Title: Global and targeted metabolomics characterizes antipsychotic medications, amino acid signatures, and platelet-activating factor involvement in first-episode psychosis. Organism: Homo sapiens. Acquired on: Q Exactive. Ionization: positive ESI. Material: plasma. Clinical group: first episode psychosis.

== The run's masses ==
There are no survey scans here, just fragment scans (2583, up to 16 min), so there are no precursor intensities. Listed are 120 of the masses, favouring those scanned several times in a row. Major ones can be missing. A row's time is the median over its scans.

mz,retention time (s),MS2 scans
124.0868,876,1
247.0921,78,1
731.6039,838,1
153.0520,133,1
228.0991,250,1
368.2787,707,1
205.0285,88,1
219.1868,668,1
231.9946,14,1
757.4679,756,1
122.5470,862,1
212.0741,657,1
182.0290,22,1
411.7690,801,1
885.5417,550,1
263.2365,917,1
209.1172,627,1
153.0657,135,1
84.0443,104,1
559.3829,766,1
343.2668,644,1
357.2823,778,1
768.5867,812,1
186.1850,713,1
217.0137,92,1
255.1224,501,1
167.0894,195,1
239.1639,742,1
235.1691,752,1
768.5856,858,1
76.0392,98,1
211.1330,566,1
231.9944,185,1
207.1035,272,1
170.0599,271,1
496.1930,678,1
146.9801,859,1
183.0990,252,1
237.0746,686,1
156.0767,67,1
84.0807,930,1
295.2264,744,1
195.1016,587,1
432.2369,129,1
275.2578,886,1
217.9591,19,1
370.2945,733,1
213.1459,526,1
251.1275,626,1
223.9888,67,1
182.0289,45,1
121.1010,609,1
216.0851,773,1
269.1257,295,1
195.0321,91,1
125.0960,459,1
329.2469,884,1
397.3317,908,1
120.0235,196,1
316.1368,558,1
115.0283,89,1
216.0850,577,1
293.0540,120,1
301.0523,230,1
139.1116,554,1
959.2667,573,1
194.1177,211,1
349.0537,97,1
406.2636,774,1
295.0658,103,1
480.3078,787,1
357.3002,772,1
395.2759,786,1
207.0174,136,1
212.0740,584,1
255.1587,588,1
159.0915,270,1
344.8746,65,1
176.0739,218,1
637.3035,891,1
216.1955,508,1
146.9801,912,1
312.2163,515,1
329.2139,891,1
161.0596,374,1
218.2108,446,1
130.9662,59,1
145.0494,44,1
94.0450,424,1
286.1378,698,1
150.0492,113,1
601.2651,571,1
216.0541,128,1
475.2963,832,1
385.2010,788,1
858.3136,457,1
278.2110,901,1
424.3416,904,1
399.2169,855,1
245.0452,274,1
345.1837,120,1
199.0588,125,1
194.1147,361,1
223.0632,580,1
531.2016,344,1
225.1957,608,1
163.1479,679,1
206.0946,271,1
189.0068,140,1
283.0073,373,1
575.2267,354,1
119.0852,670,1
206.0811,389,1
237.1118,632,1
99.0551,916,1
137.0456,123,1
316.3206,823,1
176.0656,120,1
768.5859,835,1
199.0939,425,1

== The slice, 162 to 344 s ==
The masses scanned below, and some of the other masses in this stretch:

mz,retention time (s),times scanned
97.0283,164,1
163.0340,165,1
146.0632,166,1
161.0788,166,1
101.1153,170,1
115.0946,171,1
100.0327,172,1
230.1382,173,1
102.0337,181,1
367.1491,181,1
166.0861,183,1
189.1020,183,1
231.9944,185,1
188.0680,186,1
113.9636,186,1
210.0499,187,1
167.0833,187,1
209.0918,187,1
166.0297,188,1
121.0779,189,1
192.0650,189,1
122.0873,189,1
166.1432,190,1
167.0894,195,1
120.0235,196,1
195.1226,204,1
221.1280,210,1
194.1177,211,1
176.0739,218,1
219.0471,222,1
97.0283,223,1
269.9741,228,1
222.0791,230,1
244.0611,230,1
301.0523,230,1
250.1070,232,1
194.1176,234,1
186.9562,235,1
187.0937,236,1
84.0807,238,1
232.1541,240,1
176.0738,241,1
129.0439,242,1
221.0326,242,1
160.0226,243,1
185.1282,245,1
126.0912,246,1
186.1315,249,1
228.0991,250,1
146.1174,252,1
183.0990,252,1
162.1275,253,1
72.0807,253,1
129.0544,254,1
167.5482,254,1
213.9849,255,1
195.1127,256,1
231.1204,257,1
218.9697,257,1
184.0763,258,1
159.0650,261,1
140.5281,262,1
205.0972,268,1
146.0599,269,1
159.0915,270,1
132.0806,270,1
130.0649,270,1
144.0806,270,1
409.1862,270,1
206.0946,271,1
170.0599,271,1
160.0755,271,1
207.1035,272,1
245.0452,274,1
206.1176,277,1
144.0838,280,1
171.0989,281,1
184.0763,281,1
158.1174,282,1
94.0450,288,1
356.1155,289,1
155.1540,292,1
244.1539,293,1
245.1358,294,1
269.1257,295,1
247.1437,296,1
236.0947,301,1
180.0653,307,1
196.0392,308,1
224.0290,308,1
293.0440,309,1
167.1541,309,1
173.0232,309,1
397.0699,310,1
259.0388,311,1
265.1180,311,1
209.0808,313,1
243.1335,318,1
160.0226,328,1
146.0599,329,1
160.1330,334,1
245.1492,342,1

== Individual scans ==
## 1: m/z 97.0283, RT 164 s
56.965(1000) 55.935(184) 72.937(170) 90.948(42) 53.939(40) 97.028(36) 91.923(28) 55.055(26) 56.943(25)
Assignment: Likely inorganic or metal-containing ion. Confidence 0.80.

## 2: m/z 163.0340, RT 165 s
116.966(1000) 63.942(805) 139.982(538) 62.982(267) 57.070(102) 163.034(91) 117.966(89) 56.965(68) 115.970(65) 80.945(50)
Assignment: Likely inorganic or metal-containing ion. Confidence 0.80.

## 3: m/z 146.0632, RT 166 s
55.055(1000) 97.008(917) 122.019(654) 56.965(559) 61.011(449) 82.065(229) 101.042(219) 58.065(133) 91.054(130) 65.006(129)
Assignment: Tentatively 5-methylsulfinylpentyl nitrile, C[S+]([O-])CCCCC#N (C6H11NOS, [M+H]+). Some main peaks are unassigned, so the spectrum may be mixed.

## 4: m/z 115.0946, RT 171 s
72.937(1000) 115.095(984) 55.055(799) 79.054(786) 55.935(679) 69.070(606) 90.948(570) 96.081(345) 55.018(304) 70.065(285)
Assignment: Composition C6H12NO+; not identified further. What was isolated is the M+1 isotope of that ion. Confidence 0.98.

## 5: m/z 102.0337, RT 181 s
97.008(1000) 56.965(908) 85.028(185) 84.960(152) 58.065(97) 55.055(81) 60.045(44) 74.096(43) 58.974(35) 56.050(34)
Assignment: Best ion formula, uncertain: C7H4N+. Another ion of the same compound would help confirm this. Some main peaks are unassigned, so the spectrum may be mixed.

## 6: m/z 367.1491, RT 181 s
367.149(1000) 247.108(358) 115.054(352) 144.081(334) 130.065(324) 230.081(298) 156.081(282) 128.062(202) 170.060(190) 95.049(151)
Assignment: Tentative formulas, best first: C17H23N2O7+ 0.90. Top candidate: [M+H]+ of C17H22N2O7. If C17H23N2O7+: assigned product ions: 247.108 C13H15N2O3+, 230.081 C13H12NO3+, 170.060 C11H8NO+, 156.081 C11H10N+, 144.081 C10H10N+, 130.065 C9H8N+, 115.054 C9H7+, 95.049 C6H7O+. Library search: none.

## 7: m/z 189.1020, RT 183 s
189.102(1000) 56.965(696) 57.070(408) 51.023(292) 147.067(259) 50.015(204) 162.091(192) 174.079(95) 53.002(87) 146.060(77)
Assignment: Composition C11H13N2O+; not identified further. Confidence 0.91.
Peaks:
189.102 = C11H13N2O+ precursor
174.079 = C10H10N2O+•
162.091 = C10H12NO+ loss of HCN
147.067 = C9H9NO+•
146.060 = C9H8NO+ loss of C2H5N
57.070 = C4H9+
53.002 = C3HO+
51.023 = C4H3+
50.015 = C4H2+•

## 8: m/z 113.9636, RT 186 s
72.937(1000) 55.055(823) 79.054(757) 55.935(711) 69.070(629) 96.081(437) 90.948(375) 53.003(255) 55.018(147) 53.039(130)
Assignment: Likely iron adduct ion: FeC2H4NO+. Confidence 0.93.

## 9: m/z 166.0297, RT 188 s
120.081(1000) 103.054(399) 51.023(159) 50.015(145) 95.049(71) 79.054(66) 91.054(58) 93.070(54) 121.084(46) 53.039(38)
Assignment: Fragments with one fitting formula: 103.054 C8H7+, 91.054 C7H7+. No formula scored well. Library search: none.

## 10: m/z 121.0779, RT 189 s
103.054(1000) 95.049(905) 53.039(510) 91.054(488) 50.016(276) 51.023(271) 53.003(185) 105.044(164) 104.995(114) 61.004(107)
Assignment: Fragments with one fitting formula: 91.054 C7H7+, 53.039 C4H5+, 51.023 C4H3+. No formula scored well. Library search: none.

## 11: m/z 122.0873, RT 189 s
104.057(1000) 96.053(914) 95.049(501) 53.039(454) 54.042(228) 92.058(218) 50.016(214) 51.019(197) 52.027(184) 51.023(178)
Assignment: No formula scored well. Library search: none.

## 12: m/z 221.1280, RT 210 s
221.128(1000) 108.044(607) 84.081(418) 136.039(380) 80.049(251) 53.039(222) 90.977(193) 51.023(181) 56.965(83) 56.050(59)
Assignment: Likely formula C12H16N2O2 ([M+H]+, ion C12H17N2O2+). Confidence 0.96.
Structure candidates for C12H16N2O2 [M+H]+, most likely first:
4-(piperidin-1-ylamino)benzoic acid, O=C(O)c1ccc(NN2CCCCC2)cc1 (6%)
1-[(2-nitrophenyl)methyl]piperidine, O=[N+]([O-])c1ccccc1CN1CCCCC1 (5%)
other (89%)
Peaks:
221.128 = C12H17N2O2+ precursor
136.039 = C7H6NO2+ loss of C5H11N
108.044 = C6H6NO+
84.081 = C5H10N+
80.049 = C5H6N+
56.050 = C3H6N+
53.039 = C4H5+
51.023 = C4H3+

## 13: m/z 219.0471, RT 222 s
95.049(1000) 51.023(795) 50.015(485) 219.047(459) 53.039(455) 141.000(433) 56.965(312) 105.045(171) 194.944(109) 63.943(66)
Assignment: Composition C12H11O2S+; not identified further. Confidence 1.00.
Peaks:
219.047 = C12H11O2S+ precursor
141.000 = C6H5O2S+ loss of C6H6
95.049 = C6H7O+
53.039 = C4H5+
51.023 = C4H3+
50.015 = C4H2+•

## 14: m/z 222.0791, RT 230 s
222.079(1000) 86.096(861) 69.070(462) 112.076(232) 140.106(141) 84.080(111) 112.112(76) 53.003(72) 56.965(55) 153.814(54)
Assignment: Likely formula C8H15NO4S ([M+H]+, ion C8H16NO4S+). Confidence 0.94.
Structure candidates for C8H15NO4S [M+H]+, most likely first:
O=C(CCS(=O)(=O)O)N1CCCCC1 (in silico) (18%)
other (82%)
Peaks:
222.079 = C8H16NO4S+ precursor
140.106 = C8H14NO+ loss of H2O3S
112.112 = C7H14N+
112.076 = C6H10NO+
86.096 = C5H12N+
84.080 = C5H10N+
69.070 = C5H9+
53.003 = C3HO+

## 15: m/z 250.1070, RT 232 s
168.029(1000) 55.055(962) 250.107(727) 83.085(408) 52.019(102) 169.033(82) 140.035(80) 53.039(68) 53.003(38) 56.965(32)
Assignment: Best ion formula, uncertain: C13H16NO4+. Confidence 0.59.
Peaks:
250.107 = C13H16NO4+ precursor
168.029 = C7H6NO4+ loss of C6H10
140.035 = C6H6NO3+
83.085 = C6H11+
55.055 = C4H7+
53.039 = C4H5+
52.019 = C3H2N+

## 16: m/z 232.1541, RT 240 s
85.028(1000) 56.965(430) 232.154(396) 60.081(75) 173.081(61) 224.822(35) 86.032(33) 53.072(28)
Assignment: Lipid: CAR 4:0 (C11H21NO4, [M+H]+).
Peaks:
232.154 = C11H22NO4+ precursor
173.081 = C8H13O4+ loss of C3H9N
85.028 = C4H5O2+
60.081 = C3H10N+

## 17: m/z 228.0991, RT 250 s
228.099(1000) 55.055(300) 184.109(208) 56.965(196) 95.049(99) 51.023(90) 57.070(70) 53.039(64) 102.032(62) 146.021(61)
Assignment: Composition C12H15NNaO2+; not identified further. Another ion of the same compound would help confirm this. Confidence 0.92.
Peaks:
228.099 = C12H15NNaO2+ precursor
184.109 = C11H15NNa+ loss of CO2
146.021 = C6H5NNaO2+ loss of C6H10
102.032 = C5H5NNa+
95.049 = C6H7O+
57.070 = C4H9+
55.055 = C4H7+
53.039 = C4H5+
51.023 = C4H3+

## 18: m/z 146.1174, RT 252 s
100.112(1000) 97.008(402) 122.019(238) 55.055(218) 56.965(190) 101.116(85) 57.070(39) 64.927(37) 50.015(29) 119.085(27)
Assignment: Composition C7H16NO2+; not identified further. Confidence 1.00. Class: Carboxylic acids and derivatives.
Peaks:
100.112 = C6H14N+ loss of CH2O2
55.055 = C4H7+ loss of C3H9NO2

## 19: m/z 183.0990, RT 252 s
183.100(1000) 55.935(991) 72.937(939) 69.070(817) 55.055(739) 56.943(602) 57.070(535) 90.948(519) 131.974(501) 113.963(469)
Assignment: Fragments with one fitting formula: 69.070 C5H9+, 57.070 C4H9+, 55.055 C4H7+. No formula scored well. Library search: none.

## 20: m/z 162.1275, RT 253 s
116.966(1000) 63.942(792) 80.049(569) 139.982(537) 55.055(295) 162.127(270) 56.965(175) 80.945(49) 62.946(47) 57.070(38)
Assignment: Best ion formula, uncertain: C11H16N+. May be an in-source fragment. Some main peaks are unassigned, so the spectrum may be mixed.

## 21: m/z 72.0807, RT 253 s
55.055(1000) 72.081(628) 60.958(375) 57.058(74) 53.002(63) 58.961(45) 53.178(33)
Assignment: Composition C4H10N+; not identified further. Confidence 1.00.
Peaks:
72.081 = C4H10N+ precursor
55.055 = C4H7+ loss of NH3

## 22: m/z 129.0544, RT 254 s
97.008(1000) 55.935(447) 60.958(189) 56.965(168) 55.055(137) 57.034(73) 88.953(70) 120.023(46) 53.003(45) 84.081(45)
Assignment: Best ion formula, uncertain: C6H9O3+. The call may need more than this one scan. Some main peaks are unassigned, so the spectrum may be mixed.

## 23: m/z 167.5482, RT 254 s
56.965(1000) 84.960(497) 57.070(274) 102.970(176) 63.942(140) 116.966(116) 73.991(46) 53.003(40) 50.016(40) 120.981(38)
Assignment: Likely inorganic or metal-containing ion. Confidence 0.80.

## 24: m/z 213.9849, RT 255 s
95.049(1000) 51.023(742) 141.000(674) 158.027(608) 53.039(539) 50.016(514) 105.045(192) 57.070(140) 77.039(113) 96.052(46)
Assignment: No formula scored well. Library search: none.

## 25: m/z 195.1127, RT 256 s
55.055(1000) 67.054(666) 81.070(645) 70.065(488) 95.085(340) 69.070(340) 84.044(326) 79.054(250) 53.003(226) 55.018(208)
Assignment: Composition C10H15N2O2+; not identified further. Confidence 0.99.
Structure candidates for C10H14N2O2 [M+H]+, most likely first:
1,8-diisocyanatooct-1-ene, O=C=NC=CCCCCCCN=C=O (7%)
1,3-bis(isocyanatomethyl)cyclohexane, O=C=NCC1CCCC(CN=C=O)C1 (5%)
other (88%)
Peaks:
95.085 = C7H11+
84.044 = C4H6NO+
81.070 = C6H9+
79.054 = C6H7+
70.065 = C4H8N+
69.070 = C5H9+
67.054 = C5H7+
55.055 = C4H7+
55.018 = C3H3O+
53.003 = C3HO+

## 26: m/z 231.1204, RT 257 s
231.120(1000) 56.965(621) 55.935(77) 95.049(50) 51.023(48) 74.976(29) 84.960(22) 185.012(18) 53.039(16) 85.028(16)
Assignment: Fragments with one fitting formula: 51.023 C4H3+. No formula scored well. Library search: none.

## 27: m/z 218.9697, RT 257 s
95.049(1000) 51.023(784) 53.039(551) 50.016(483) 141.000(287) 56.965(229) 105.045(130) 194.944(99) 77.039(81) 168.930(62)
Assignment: Fragments with one fitting formula: 51.023 C4H3+. Tentative formulas, best first: C8H8ClOS2+ 0.46; C7H8O2PS2+ 0.12. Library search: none.

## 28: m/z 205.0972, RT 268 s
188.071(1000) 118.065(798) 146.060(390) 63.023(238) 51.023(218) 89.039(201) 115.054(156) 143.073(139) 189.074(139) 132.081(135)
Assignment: Level 3: C11H12N2O2 | [M+H]+ | Tryptophan or isomer | NC(Cc1c[nH]c2ccccc12)C(=O)O.
Peaks:
188.071 = C11H10NO2+ loss of NH3
146.060 = C9H8NO+ loss of C2H5NO
143.073 = C10H9N+•
132.081 = C9H10N+ loss of C2H3NO2
118.065 = C8H8N+ loss of C3H5NO2
115.054 = C9H7+ loss of C2H6N2O2

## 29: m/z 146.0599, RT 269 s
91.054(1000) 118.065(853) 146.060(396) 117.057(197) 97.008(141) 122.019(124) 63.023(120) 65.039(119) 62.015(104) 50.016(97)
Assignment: Composition C9H8NO+; not identified further. Confidence 1.00. Class: Indoles and derivatives. May be an in-source fragment.
Peaks:
146.060 = C9H8NO+ precursor
118.065 = C8H8N+ loss of CO
117.057 = C8H7N+•
91.054 = C7H7+ loss of C2HNO
65.039 = C5H5+ loss of C4H3NO
63.023 = C5H3+ loss of C4H5NO

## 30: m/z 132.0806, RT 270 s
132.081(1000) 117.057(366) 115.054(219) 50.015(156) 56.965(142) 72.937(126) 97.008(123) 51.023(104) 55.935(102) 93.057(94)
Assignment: Composition C9H10N+; not identified further. Confidence 1.00.
Peaks:
132.081 = C9H10N+ precursor
117.057 = C8H7N+•
115.054 = C9H7+ loss of NH3
93.057 = C6H7N+•
51.023 = C4H3+ loss of C5H7N
50.015 = C4H2+•

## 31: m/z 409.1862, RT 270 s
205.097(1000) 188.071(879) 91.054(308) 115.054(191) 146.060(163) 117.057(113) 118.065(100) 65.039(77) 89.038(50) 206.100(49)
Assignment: Elutes with scan 28, and the two masses fit one molecule, C11H12N2O2, as [M+H]+ there and [2M+H]+ here. So this ion is probably C22H25N4O4+.
Peaks:
205.097 = C11H13N2O2+
188.071 = C11H10NO2+
146.060 = C9H8NO+
118.065 = C8H8N+
117.057 = C8H7N+•
115.054 = C9H7+
91.054 = C7H7+
89.038 = C7H5+
65.039 = C5H5+

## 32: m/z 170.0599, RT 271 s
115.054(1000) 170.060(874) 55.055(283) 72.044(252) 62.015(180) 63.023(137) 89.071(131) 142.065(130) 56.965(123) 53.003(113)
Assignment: Composition C11H8NO+; not identified further. Confidence 1.00.
Structure candidates for C11H9NO2 [M+H-H2O]+, most likely first:
3-amino-2-naphthoic acid, Nc1cc2ccccc2cc1C(=O)O (7%)
Indoleacrylic acid, O=C(O)C=Cc1c[nH]c2ccccc12 (3%)
other (90%)
Peaks:
170.060 = C11H8NO+ precursor
142.065 = C10H8N+ loss of CO
115.054 = C9H7+ loss of C2HNO
63.023 = C5H3+
53.003 = C3HO+

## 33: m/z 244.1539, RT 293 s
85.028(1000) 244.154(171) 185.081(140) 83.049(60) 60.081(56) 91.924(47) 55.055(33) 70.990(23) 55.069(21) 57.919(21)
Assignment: CAR 5:1, C12H22NO4, [M]+ (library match).
Peaks:
244.154 = C12H22NO4+ precursor
185.081 = C9H13O4+ loss of C3H9N
85.028 = C4H5O2+
83.049 = C5H7O+
60.081 = C3H10N+
55.055 = C4H7+

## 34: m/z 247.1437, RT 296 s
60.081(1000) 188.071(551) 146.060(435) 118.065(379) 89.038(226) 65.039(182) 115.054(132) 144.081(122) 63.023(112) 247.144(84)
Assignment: [M]+, C14H19N2O2, C[N+](C)(C)C(Cc1c[nH]c2ccccc12)C(=O)O, Hypaphorine [level 2].
Peaks:
247.144 = C14H19N2O2+ precursor
188.071 = C11H10NO2+ (*C(Cc1c[nH]c2ccccc12)C(=O)O)
146.060 = C9H8NO+
144.081 = C10H10N+
118.065 = C8H8N+ (*c1c[nH]c2ccccc12)
115.054 = C9H7+
89.038 = C7H5+
65.039 = C5H5+
63.023 = C5H3+
60.081 = C3H10N+ protonated trimethylamine

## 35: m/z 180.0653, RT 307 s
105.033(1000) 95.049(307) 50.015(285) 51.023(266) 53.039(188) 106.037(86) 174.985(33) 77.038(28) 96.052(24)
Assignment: Composition C9H10NO3+; not identified further. Confidence 1.00.
Peaks:
105.033 = C7H5O+ loss of C2H5NO2
95.049 = C6H7O+ loss of C3H3NO2
53.039 = C4H5+
51.023 = C4H3+
50.015 = C4H2+•

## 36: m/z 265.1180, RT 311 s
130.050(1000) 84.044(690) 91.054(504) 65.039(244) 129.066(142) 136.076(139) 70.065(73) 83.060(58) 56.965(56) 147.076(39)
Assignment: Phenylacetylglutamine, C13H16N2O4, [M+H]+, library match (level 2). SMILES NC(=O)CCC(NC(=O)Cc1ccccc1)C(=O)O.
Peaks:
147.076 = C5H11N2O3+ (*NC(CCC(N)=O)C(=O)O)
136.076 = C8H10NO+ (*NC(=O)Cc1ccccc1)
130.050 = C5H8NO3+ (*C(CCC(N)=O)C(=O)O)
129.066 = C5H9N2O2+
91.054 = C7H7+ benzyl/tropylium
84.044 = C4H6NO+
83.060 = C4H7N2+

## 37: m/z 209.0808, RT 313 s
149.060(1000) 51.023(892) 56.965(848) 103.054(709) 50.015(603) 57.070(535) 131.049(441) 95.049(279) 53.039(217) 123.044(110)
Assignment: Likely formula C11H12O4 ([M+H]+, ion C11H13O4+). Confidence 0.95.
Structure candidates for C11H12O4 [M+H]+, most likely first:
3-(3,4-dihydroxyphenyl)prop-2-enyl acetate, CC(=O)OCC=Cc1ccc(O)c(O)c1 (37%)
other (63%)
Peaks:
149.060 = C9H9O2+ loss of C2H4O2
131.049 = C9H7O+ loss of C2H6O3
123.044 = C7H7O2+ loss of C4H6O2
103.054 = C8H7+
95.049 = C6H7O+
57.070 = C4H9+
53.039 = C4H5+
51.023 = C4H3+
50.015 = C4H2+•

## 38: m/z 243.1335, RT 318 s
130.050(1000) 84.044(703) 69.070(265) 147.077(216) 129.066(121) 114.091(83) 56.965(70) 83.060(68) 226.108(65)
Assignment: Likely formula C11H18N2O4 ([M+H]+, ion C11H19N2O4+). Confidence 0.73.
Peaks:
147.077 = C5H11N2O3+ loss of C6H8O
130.050 = C5H8NO3+
129.066 = C5H9N2O2+
114.091 = C6H12NO+
84.044 = C4H6NO+
83.060 = C4H7N2+
69.070 = C5H9+

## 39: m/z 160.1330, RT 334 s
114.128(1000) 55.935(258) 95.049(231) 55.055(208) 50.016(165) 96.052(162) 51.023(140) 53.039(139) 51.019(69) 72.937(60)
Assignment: Composition C8H18NO2+; not identified further. Confidence 1.00.
Peaks:
114.128 = C7H16N+ loss of CH2O2
55.055 = C4H7+
53.039 = C4H5+
51.023 = C4H3+
50.016 = C4H2+•

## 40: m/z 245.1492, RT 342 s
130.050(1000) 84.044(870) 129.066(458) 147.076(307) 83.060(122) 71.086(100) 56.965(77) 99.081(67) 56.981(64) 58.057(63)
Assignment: C11H20N2O4, [M+H]+, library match (level 2). SMILES CCCCCC(=O)NC(CCC(N)=O)C(=O)O.
Peaks:
147.076 = C5H11N2O3+ (*NC(CCC(N)=O)C(=O)O)
130.050 = C5H8NO3+ (*C(CCC(N)=O)C(=O)O)
129.066 = C5H9N2O2+
99.081 = C6H11O+ (*C(=O)CCCCC)
84.044 = C4H6NO+
83.060 = C4H7N2+
71.086 = C5H11+ (*CCCCC)

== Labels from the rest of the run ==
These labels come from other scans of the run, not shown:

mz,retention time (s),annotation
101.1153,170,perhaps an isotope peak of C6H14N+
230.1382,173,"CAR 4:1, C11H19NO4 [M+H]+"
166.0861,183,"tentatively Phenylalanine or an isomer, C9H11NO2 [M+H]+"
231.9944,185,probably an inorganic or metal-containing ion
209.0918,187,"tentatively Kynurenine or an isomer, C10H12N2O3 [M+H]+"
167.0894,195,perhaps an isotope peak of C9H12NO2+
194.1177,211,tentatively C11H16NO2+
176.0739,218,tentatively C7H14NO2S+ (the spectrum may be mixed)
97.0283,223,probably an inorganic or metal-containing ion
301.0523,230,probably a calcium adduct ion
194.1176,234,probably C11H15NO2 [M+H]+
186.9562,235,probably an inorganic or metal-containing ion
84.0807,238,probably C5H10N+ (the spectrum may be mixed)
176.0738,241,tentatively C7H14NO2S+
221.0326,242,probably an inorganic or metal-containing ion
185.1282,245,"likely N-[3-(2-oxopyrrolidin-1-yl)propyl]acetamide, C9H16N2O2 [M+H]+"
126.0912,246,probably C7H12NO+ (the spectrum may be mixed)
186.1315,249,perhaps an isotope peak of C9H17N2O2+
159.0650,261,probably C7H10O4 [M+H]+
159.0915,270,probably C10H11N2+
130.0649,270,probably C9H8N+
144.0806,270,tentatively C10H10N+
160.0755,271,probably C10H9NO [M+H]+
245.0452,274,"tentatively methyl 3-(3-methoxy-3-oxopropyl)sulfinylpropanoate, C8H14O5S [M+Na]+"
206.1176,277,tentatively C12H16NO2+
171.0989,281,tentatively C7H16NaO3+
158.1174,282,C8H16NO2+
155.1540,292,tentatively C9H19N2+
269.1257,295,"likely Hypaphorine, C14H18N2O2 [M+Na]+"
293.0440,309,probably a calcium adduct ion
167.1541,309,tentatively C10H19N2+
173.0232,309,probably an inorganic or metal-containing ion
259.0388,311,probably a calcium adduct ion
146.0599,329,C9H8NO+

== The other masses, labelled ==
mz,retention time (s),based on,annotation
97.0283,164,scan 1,probably an inorganic or metal-containing ion
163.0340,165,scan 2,probably an inorganic or metal-containing ion
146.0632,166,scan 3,"tentatively 5-methylsulfinylpentyl nitrile, C6H11NOS [M+H]+ (the spectrum may be mixed)"
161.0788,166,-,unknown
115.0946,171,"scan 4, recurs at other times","perhaps an isotope peak of C6H12NO+ (perhaps background, or a peak's tail)"
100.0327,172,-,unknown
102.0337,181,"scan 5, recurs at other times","tentatively C7H4N+ (the spectrum may be mixed) (perhaps background, or a peak's tail)"
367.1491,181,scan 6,unknown
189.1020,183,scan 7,C11H13N2O+
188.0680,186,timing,probably [M+Na]+ of the molecule that gives 166.0861 (tentatively Phenylalanine or an isomer)
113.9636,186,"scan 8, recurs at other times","probably an iron adduct ion (perhaps background, or a peak's tail)"
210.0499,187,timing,probably [M+2Na-H]+ of the molecule that gives 166.0861 (tentatively Phenylalanine or an isomer)
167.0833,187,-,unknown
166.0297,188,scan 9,unknown
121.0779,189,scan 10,unknown
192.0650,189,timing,probably [M+H-NH3]+ of the molecule that gives 209.0918 (tentatively Kynurenine or an isomer)
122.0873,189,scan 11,unknown
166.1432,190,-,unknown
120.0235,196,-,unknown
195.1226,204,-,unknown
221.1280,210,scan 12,probably C12H16N2O2 [M+H]+
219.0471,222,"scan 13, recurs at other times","C12H11O2S+ (perhaps background, or a peak's tail)"
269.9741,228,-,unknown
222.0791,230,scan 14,probably C8H15NO4S [M+H]+
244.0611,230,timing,probably [M+Na]+ of the molecule that gives 222.0791 (C8H15NO4S)
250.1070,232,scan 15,tentatively C13H16NO4+
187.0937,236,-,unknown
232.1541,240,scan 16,"CAR 4:0, C11H21NO4 [M+H]+"
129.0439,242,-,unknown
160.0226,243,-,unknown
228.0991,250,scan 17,probably C12H15NNaO2+
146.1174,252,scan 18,C7H16NO2+
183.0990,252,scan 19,unknown
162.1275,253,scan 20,tentatively C11H16N+ (the spectrum may be mixed)
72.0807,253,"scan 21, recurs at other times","C4H10N+ (perhaps background, or a peak's tail)"
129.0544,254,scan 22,tentatively C6H9O3+ (the spectrum may be mixed)
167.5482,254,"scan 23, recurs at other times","probably an inorganic or metal-containing ion (perhaps background, or a peak's tail)"
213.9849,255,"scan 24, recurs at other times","unknown (perhaps background, or a peak's tail)"
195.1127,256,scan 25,C10H15N2O2+
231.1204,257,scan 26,unknown
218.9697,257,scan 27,unknown
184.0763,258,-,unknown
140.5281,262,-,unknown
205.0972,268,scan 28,"tentatively Tryptophan or an isomer, C11H12N2O2 [M+H]+"
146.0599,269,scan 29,C9H8NO+
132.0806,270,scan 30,C9H10N+
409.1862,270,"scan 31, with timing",probably [2M+H]+ of the molecule that gives 205.0972 (tentatively Tryptophan or an isomer)
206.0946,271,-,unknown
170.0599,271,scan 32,C11H8NO+
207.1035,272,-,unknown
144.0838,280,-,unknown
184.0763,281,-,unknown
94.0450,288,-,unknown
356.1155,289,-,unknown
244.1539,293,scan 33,"putatively CAR 5:1, C12H22NO4 [M]+"
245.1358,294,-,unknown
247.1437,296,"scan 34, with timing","putatively Hypaphorine, C14H19N2O2 [M]+, though it may just be [M+H]+ of the molecule that gives 269.1257 (likely Hypaphorine)"
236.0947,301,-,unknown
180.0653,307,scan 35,C9H10NO3+
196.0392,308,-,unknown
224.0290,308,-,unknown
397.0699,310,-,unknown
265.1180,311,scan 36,"putatively Phenylacetylglutamine, C13H16N2O4 [M+H]+"
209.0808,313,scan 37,probably C11H12O4 [M+H]+
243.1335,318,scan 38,probably C11H18N2O4 [M+H]+
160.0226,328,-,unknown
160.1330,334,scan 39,C8H18NO2+
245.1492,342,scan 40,"putatively CCCCCC(=O)NC(CCC(N)=O)C(=O)O, C11H20N2O4 [M+H]+"

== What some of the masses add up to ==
- At 183 s, 3 masses probably come from one molecule, tentatively Phenylalanine or an isomer (C9H11NO2): 166.0861 [M+H]+, 188.0680 [M+Na]+ and 210.0499 [M+2Na-H]+.
- At 187 s, 2 masses probably come from one molecule, tentatively Kynurenine or an isomer (C10H12N2O3): 209.0918 [M+H]+ and 192.0650 [M+H-NH3]+.
- At 230 s, 2 masses probably come from one molecule, C8H15NO4S: 222.0791 [M+H]+ and 244.0611 [M+Na]+.
- At 268 s, 2 masses probably come from one molecule, tentatively Tryptophan or an isomer (C11H12N2O2): 205.0972 [M+H]+ and 409.1862 [2M+H]+.